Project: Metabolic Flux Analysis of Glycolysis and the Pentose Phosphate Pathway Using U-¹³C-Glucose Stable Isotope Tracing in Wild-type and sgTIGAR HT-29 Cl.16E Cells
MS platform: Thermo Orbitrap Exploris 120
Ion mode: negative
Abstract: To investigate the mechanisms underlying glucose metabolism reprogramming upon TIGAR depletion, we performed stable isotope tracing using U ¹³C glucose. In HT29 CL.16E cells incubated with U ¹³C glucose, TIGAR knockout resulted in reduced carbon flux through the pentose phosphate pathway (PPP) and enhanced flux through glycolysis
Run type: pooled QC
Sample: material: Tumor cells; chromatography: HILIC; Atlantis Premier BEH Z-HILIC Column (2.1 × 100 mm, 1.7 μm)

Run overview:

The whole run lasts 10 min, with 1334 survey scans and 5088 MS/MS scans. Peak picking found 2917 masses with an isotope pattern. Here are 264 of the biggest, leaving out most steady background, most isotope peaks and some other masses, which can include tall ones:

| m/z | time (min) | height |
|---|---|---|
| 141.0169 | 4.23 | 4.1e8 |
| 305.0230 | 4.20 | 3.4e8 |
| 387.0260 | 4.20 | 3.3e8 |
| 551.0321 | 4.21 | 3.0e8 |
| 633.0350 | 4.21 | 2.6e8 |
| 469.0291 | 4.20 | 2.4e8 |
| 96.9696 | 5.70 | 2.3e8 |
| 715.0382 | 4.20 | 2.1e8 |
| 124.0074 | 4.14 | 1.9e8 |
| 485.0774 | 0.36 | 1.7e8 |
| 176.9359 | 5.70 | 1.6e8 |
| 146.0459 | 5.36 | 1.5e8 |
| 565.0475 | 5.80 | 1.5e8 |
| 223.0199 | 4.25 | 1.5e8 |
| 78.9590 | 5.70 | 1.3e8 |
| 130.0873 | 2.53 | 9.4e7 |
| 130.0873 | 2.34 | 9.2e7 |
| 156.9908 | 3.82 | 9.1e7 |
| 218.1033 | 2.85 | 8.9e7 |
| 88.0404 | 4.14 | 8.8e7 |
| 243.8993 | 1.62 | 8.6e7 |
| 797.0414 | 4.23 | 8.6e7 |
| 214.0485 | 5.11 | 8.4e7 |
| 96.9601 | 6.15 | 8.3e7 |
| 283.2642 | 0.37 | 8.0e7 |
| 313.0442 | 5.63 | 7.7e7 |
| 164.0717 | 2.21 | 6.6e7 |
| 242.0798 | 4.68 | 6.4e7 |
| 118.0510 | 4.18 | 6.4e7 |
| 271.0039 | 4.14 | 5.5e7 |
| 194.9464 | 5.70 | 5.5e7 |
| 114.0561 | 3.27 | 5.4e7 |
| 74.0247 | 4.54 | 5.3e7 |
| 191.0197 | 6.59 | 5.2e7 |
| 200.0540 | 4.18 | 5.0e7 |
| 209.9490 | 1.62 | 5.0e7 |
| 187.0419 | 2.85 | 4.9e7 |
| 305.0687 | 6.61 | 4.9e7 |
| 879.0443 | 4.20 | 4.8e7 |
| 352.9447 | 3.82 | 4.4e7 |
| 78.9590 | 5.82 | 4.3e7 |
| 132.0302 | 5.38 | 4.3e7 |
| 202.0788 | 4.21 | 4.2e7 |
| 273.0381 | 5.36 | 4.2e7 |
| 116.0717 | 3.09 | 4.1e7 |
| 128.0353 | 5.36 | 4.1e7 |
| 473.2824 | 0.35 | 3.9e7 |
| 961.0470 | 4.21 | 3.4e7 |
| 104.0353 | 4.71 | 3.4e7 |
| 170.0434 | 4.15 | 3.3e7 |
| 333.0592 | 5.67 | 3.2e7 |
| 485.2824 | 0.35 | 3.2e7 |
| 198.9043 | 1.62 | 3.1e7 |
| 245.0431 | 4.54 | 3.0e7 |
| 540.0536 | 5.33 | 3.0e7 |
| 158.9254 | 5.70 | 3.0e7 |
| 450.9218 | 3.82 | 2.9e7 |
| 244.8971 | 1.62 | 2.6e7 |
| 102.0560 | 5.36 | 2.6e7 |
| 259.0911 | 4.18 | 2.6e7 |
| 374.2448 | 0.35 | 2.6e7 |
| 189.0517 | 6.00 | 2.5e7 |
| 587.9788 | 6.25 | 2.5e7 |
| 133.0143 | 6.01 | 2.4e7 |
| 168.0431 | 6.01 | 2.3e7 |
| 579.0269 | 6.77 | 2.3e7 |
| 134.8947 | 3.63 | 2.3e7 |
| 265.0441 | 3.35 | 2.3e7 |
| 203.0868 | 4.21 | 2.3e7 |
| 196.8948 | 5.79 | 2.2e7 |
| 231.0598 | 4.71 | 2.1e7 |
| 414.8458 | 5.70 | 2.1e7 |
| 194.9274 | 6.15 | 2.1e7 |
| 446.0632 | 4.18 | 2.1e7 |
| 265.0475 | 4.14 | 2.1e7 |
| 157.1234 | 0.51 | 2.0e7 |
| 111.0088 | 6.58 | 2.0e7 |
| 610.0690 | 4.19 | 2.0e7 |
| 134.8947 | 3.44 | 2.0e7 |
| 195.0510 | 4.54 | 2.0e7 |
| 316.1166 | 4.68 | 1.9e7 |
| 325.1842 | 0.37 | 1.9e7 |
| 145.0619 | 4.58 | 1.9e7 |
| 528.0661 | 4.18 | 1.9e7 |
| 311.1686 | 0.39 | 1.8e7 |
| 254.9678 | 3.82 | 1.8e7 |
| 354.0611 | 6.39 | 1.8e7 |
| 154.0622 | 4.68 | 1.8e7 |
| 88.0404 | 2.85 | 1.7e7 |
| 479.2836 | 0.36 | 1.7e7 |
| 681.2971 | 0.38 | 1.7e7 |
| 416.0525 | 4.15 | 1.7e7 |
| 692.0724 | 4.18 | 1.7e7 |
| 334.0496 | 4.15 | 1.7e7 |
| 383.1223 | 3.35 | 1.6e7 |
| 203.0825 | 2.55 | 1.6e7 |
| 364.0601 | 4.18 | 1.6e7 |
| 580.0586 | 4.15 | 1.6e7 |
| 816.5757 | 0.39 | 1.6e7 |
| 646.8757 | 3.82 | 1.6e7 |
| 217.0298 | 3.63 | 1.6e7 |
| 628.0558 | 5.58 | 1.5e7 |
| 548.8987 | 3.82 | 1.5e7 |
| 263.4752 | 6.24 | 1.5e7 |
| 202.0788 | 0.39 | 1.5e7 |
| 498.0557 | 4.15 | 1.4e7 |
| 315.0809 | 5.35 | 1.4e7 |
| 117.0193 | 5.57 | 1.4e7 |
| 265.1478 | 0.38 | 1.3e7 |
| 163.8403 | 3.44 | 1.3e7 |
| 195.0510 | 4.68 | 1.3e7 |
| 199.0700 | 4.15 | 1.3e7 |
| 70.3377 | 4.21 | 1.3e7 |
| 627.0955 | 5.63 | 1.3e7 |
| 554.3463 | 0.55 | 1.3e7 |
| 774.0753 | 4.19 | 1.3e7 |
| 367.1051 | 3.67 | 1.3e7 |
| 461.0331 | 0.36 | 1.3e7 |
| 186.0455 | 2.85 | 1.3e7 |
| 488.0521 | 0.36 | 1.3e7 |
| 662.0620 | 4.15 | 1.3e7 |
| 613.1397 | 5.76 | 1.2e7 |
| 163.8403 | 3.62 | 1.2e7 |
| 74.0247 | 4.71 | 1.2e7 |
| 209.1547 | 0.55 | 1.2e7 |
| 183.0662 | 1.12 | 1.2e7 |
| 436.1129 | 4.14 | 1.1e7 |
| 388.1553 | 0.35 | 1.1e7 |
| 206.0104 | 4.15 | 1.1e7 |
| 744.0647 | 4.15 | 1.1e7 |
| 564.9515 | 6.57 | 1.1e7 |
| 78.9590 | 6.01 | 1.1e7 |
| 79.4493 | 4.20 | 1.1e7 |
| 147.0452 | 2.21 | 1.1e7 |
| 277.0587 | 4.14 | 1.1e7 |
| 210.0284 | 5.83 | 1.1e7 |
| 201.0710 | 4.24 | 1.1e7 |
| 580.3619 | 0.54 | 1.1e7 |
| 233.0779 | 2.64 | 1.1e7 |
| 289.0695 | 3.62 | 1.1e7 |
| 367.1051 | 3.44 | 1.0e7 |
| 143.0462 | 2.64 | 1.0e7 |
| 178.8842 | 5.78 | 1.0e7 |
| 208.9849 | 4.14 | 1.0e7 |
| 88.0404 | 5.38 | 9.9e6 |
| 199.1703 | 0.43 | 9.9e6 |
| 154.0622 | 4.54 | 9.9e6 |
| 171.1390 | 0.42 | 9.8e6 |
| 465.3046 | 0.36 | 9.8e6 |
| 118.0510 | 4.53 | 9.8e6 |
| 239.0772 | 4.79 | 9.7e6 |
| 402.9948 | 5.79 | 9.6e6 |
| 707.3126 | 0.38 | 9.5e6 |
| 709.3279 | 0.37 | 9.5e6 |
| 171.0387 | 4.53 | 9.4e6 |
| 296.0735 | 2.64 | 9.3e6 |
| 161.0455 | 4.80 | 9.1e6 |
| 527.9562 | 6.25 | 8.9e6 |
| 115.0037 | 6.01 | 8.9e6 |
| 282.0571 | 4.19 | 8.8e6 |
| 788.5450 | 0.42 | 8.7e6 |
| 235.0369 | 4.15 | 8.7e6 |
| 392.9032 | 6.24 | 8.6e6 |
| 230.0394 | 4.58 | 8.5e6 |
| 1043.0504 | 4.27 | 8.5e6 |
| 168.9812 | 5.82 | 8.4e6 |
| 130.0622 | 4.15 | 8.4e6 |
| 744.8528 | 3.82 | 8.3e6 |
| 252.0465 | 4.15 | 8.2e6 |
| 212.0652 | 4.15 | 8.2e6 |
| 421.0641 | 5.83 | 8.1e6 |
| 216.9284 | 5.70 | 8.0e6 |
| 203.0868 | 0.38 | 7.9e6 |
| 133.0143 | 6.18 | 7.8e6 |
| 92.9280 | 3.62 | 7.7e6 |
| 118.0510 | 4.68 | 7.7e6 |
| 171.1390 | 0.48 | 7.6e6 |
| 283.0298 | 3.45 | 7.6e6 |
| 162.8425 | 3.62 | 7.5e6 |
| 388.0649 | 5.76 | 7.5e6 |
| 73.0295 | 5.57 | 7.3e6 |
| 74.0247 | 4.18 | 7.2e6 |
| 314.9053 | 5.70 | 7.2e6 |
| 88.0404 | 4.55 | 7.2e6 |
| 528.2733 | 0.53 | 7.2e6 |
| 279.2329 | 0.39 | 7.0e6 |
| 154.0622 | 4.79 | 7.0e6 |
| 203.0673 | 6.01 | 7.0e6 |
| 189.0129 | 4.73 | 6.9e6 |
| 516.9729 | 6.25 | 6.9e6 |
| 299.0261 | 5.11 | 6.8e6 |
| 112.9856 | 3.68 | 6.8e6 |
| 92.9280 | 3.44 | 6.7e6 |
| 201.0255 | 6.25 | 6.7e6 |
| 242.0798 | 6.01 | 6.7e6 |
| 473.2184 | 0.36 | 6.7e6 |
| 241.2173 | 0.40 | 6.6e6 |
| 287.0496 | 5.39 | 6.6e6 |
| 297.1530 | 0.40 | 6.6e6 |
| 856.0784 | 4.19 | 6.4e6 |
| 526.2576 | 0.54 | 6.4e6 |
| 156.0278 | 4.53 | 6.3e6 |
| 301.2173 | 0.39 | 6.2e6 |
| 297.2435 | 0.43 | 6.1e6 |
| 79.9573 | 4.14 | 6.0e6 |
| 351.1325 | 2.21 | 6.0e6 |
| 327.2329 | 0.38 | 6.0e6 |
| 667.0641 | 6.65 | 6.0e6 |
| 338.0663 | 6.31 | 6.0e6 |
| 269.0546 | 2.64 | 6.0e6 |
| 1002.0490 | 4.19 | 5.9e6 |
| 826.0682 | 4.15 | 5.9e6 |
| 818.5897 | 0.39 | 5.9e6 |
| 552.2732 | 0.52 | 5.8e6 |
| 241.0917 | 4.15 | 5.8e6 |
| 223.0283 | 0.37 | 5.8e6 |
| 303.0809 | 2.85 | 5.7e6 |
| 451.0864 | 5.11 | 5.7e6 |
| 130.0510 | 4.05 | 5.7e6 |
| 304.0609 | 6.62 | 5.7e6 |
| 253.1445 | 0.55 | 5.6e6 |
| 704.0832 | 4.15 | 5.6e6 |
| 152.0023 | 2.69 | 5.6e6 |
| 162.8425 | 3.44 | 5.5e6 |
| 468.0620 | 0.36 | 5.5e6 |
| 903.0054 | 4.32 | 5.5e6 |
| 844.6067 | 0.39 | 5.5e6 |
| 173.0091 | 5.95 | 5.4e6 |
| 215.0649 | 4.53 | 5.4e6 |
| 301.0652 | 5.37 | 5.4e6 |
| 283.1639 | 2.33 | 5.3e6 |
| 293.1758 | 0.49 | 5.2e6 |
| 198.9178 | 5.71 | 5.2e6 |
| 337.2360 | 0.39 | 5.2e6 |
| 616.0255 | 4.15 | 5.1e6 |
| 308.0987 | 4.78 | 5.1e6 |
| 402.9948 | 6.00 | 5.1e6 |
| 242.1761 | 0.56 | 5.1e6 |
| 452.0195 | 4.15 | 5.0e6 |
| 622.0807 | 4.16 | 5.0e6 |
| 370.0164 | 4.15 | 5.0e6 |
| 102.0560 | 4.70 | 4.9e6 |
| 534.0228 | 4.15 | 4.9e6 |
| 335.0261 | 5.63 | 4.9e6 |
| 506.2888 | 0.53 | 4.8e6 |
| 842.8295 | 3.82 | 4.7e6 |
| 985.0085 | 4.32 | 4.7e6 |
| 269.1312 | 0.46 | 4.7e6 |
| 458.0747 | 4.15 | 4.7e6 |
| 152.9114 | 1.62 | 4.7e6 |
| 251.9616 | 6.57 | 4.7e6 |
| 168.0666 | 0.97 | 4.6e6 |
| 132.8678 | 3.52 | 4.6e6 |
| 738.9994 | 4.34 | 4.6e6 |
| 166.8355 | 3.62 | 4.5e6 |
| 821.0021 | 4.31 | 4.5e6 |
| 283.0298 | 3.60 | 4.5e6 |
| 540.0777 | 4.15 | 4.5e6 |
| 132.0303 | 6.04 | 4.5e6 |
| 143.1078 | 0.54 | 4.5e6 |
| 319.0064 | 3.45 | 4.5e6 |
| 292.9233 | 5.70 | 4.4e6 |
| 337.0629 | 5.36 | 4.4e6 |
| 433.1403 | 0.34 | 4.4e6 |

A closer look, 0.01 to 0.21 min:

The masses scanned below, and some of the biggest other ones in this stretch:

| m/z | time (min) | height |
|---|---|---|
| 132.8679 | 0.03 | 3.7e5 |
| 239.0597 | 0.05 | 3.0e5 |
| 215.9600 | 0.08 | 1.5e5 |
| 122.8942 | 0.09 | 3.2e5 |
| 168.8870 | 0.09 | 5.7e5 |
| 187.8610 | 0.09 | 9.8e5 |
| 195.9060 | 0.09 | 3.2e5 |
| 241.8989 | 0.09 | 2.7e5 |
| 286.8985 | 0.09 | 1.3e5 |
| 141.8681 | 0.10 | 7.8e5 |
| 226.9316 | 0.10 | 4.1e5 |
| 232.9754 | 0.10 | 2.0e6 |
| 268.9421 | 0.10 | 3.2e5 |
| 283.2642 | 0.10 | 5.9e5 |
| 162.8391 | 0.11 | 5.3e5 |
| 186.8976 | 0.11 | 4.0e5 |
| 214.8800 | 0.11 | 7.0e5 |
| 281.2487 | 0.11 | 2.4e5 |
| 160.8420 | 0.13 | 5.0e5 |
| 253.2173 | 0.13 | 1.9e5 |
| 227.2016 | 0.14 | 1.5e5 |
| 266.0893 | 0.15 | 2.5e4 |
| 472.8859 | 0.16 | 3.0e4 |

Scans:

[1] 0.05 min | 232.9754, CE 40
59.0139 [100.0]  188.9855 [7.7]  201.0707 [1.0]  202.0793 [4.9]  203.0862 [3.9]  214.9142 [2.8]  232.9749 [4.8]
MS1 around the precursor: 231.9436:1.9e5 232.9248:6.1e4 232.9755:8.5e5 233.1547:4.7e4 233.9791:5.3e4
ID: Small ions: 59.0139 C2H3O2-. Tentative formulas, best first: C7H5O7S- 0.13. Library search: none.

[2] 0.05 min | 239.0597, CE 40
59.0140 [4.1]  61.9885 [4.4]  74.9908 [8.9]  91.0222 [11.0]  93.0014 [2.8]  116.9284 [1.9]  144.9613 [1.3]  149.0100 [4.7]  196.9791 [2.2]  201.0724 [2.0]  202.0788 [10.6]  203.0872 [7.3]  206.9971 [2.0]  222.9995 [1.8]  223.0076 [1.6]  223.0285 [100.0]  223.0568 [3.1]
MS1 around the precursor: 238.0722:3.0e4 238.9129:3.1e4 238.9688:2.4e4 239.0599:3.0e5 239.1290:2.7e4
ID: Tentative formulas, best first: C8H15O6S- 0.58. Top candidate: [M-H]- of C8H16O6S. Under C8H15O6S-: assigned ions: 223.0285 C7H11O6S-, 149.0100 C4H5O6-, 91.0222 C3H7OS-, 74.9908 C2H3OS-, 59.0140 C2H3O2-. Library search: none.

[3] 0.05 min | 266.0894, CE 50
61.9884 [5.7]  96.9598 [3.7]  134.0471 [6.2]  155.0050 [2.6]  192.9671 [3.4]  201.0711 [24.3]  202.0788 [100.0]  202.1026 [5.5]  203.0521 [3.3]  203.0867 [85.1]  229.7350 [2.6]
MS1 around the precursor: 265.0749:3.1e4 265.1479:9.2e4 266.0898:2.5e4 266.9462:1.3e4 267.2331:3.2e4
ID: Ion formula probably C10H12N5O4-. Some main peaks are unassigned, so the spectrum may be mixed.

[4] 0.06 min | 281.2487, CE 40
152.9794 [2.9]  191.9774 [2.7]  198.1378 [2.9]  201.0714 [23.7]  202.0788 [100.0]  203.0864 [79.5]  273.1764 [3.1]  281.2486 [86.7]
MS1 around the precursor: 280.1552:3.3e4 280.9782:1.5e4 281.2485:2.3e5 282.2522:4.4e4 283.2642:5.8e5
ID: Composition C18H33O2-; not identified further. Some main peaks are unassigned, so the spectrum may be mixed.

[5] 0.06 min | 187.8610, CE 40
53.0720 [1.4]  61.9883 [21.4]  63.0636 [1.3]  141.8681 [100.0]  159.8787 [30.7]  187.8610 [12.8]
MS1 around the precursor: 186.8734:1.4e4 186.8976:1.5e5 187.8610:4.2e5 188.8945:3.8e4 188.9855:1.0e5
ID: Likely inorganic or metal-containing ion.

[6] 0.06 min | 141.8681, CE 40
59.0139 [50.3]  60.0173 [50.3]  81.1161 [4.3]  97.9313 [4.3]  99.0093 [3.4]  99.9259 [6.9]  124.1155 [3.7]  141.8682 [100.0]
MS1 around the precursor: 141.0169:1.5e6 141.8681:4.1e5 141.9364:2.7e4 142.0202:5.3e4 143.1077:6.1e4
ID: Formula: undetermined. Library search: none.

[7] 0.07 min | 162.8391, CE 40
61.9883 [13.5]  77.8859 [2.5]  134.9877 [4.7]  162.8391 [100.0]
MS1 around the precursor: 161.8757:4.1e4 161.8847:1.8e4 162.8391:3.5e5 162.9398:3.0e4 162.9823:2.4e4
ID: Likely inorganic or metal-containing ion. A better scan would help confirm this.

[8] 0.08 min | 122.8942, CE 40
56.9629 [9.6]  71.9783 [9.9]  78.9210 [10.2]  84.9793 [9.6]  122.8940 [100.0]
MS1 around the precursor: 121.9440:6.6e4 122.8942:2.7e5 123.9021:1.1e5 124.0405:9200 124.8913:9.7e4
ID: Likely inorganic or metal-containing ion.

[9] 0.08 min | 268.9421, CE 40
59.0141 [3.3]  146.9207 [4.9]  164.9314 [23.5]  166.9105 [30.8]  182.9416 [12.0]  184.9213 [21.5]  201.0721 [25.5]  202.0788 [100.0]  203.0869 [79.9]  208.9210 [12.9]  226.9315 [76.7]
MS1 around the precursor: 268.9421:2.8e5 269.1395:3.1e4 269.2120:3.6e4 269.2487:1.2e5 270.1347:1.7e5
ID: Losses from the precursor: C2H2O to 226.9315, C2H4O2 to 208.9210, C3H2O3 to 182.9416. Formula: undetermined. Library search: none.

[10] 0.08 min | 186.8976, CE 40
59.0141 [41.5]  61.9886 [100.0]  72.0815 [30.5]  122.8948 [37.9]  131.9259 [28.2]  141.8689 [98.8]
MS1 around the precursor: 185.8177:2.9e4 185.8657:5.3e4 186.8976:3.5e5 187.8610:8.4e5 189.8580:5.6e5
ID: Likely inorganic or metal-containing ion.

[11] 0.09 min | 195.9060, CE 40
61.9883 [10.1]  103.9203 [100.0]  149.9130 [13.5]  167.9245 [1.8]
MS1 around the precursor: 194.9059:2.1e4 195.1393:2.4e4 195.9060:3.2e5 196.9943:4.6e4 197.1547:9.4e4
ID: Likely inorganic or metal-containing ion.

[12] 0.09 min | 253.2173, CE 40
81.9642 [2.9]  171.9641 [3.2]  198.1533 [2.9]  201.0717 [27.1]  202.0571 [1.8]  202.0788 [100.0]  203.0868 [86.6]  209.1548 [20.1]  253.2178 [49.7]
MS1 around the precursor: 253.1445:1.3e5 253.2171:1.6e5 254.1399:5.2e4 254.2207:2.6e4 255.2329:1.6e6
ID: Likely formula C16H30O2 ([M-H]-, ion C16H29O2-). Some main peaks are unassigned, so the spectrum may be mixed.

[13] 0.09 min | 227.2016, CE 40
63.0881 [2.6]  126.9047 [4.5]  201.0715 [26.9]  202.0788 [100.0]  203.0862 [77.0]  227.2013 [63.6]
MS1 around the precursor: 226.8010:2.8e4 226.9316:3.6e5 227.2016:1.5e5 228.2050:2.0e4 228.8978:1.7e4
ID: Composition C14H27O2-; not identified further. Some main peaks are unassigned, so the spectrum may be mixed. The spectrum may be mixed.

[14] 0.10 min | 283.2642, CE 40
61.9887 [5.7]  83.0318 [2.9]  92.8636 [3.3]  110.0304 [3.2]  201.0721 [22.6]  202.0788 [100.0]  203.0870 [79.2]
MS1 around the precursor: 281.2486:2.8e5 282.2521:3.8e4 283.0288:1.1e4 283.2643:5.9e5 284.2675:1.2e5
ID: Composition C18H35O2-; not identified further. Some main peaks are unassigned, so the spectrum may be mixed.

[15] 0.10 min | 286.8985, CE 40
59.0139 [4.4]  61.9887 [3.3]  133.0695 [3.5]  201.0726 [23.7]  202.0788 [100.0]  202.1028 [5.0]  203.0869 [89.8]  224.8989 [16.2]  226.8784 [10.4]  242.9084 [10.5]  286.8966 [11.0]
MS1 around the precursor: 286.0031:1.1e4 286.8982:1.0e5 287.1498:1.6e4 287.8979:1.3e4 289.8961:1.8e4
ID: Losses from the precursor: CO2 to 242.9084, C2H4O2 to 226.8784. Formula: undetermined. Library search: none.

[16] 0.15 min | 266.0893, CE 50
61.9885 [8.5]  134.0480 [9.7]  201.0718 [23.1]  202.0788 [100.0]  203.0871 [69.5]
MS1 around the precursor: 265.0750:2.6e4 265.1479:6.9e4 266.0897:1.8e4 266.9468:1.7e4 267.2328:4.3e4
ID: Ion formula probably C10H12N5O4-. Some main peaks are unassigned, so the spectrum may be mixed.

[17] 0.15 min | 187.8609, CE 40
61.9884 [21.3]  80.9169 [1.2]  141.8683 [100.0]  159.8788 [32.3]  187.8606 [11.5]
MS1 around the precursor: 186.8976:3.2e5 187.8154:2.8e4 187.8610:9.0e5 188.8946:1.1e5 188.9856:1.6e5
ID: Likely inorganic or metal-containing ion.

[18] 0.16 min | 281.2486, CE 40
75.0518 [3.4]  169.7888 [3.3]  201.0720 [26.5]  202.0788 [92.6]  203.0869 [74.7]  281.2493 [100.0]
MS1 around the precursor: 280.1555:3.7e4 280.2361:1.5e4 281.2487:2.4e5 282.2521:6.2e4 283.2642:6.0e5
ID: Composition C18H33O2-; not identified further. Some main peaks are unassigned, so the spectrum may be mixed.

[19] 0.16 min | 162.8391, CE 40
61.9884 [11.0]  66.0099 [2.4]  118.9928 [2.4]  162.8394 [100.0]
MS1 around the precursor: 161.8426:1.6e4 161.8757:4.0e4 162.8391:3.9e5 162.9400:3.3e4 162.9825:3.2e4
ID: Likely inorganic or metal-containing ion.

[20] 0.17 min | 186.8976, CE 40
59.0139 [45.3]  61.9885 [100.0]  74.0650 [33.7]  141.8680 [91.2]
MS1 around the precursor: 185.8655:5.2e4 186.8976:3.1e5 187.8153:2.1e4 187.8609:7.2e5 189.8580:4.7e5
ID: Likely inorganic or metal-containing ion. A better scan would help confirm this.

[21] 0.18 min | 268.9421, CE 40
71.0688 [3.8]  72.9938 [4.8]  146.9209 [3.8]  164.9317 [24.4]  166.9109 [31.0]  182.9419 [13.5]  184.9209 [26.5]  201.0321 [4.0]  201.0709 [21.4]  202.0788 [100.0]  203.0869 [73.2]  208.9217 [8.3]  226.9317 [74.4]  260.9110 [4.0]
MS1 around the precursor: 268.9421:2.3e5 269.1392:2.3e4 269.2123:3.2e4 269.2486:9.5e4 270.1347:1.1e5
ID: Losses from the precursor: C2H2O to 226.9317, C3H2O3 to 182.9419. Formula: undetermined. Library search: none.

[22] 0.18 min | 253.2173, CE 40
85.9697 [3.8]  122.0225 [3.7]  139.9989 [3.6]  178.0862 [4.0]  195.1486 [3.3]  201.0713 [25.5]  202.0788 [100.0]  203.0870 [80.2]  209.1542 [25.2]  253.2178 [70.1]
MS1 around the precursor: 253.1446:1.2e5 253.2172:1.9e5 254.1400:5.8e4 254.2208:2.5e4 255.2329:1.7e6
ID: Likely formula C16H30O2 ([M-H]-, ion C16H29O2-). Some main peaks are unassigned, so the spectrum may be mixed.

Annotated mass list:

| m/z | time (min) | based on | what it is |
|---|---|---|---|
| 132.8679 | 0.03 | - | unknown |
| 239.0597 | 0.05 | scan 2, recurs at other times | unknown (perhaps background, or a peak's tail) |
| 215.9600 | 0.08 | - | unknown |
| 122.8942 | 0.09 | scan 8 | probably an inorganic or metal-containing ion |
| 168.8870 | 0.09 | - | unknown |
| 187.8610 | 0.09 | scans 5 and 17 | probably an inorganic or metal-containing ion |
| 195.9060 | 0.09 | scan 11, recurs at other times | probably an inorganic or metal-containing ion (perhaps background, or a peak's tail) |
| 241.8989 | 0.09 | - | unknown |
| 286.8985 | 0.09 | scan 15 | unknown |
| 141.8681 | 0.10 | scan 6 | unknown |
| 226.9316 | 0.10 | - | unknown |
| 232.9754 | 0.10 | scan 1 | unknown |
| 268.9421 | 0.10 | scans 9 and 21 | unknown |
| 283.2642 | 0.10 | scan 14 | probably C18H35O2- (the spectrum may be mixed) |
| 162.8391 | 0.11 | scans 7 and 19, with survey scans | probably an isotope peak of 160.8420 |
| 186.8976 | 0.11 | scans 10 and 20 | probably an inorganic or metal-containing ion |
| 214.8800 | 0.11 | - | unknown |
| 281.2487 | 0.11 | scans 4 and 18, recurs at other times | probably C18H33O2- (the spectrum may be mixed) (perhaps background, or a peak's tail) |
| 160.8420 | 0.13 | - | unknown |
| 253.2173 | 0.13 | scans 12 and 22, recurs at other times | probably C16H30O2 [M-H]- (the spectrum may be mixed) (perhaps background, or a peak's tail) |
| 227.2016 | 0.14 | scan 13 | probably C14H27O2- (the spectrum may be mixed) |
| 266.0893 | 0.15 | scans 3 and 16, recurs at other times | tentatively C10H12N5O4- (the spectrum may be mixed) (perhaps background, or a peak's tail) |
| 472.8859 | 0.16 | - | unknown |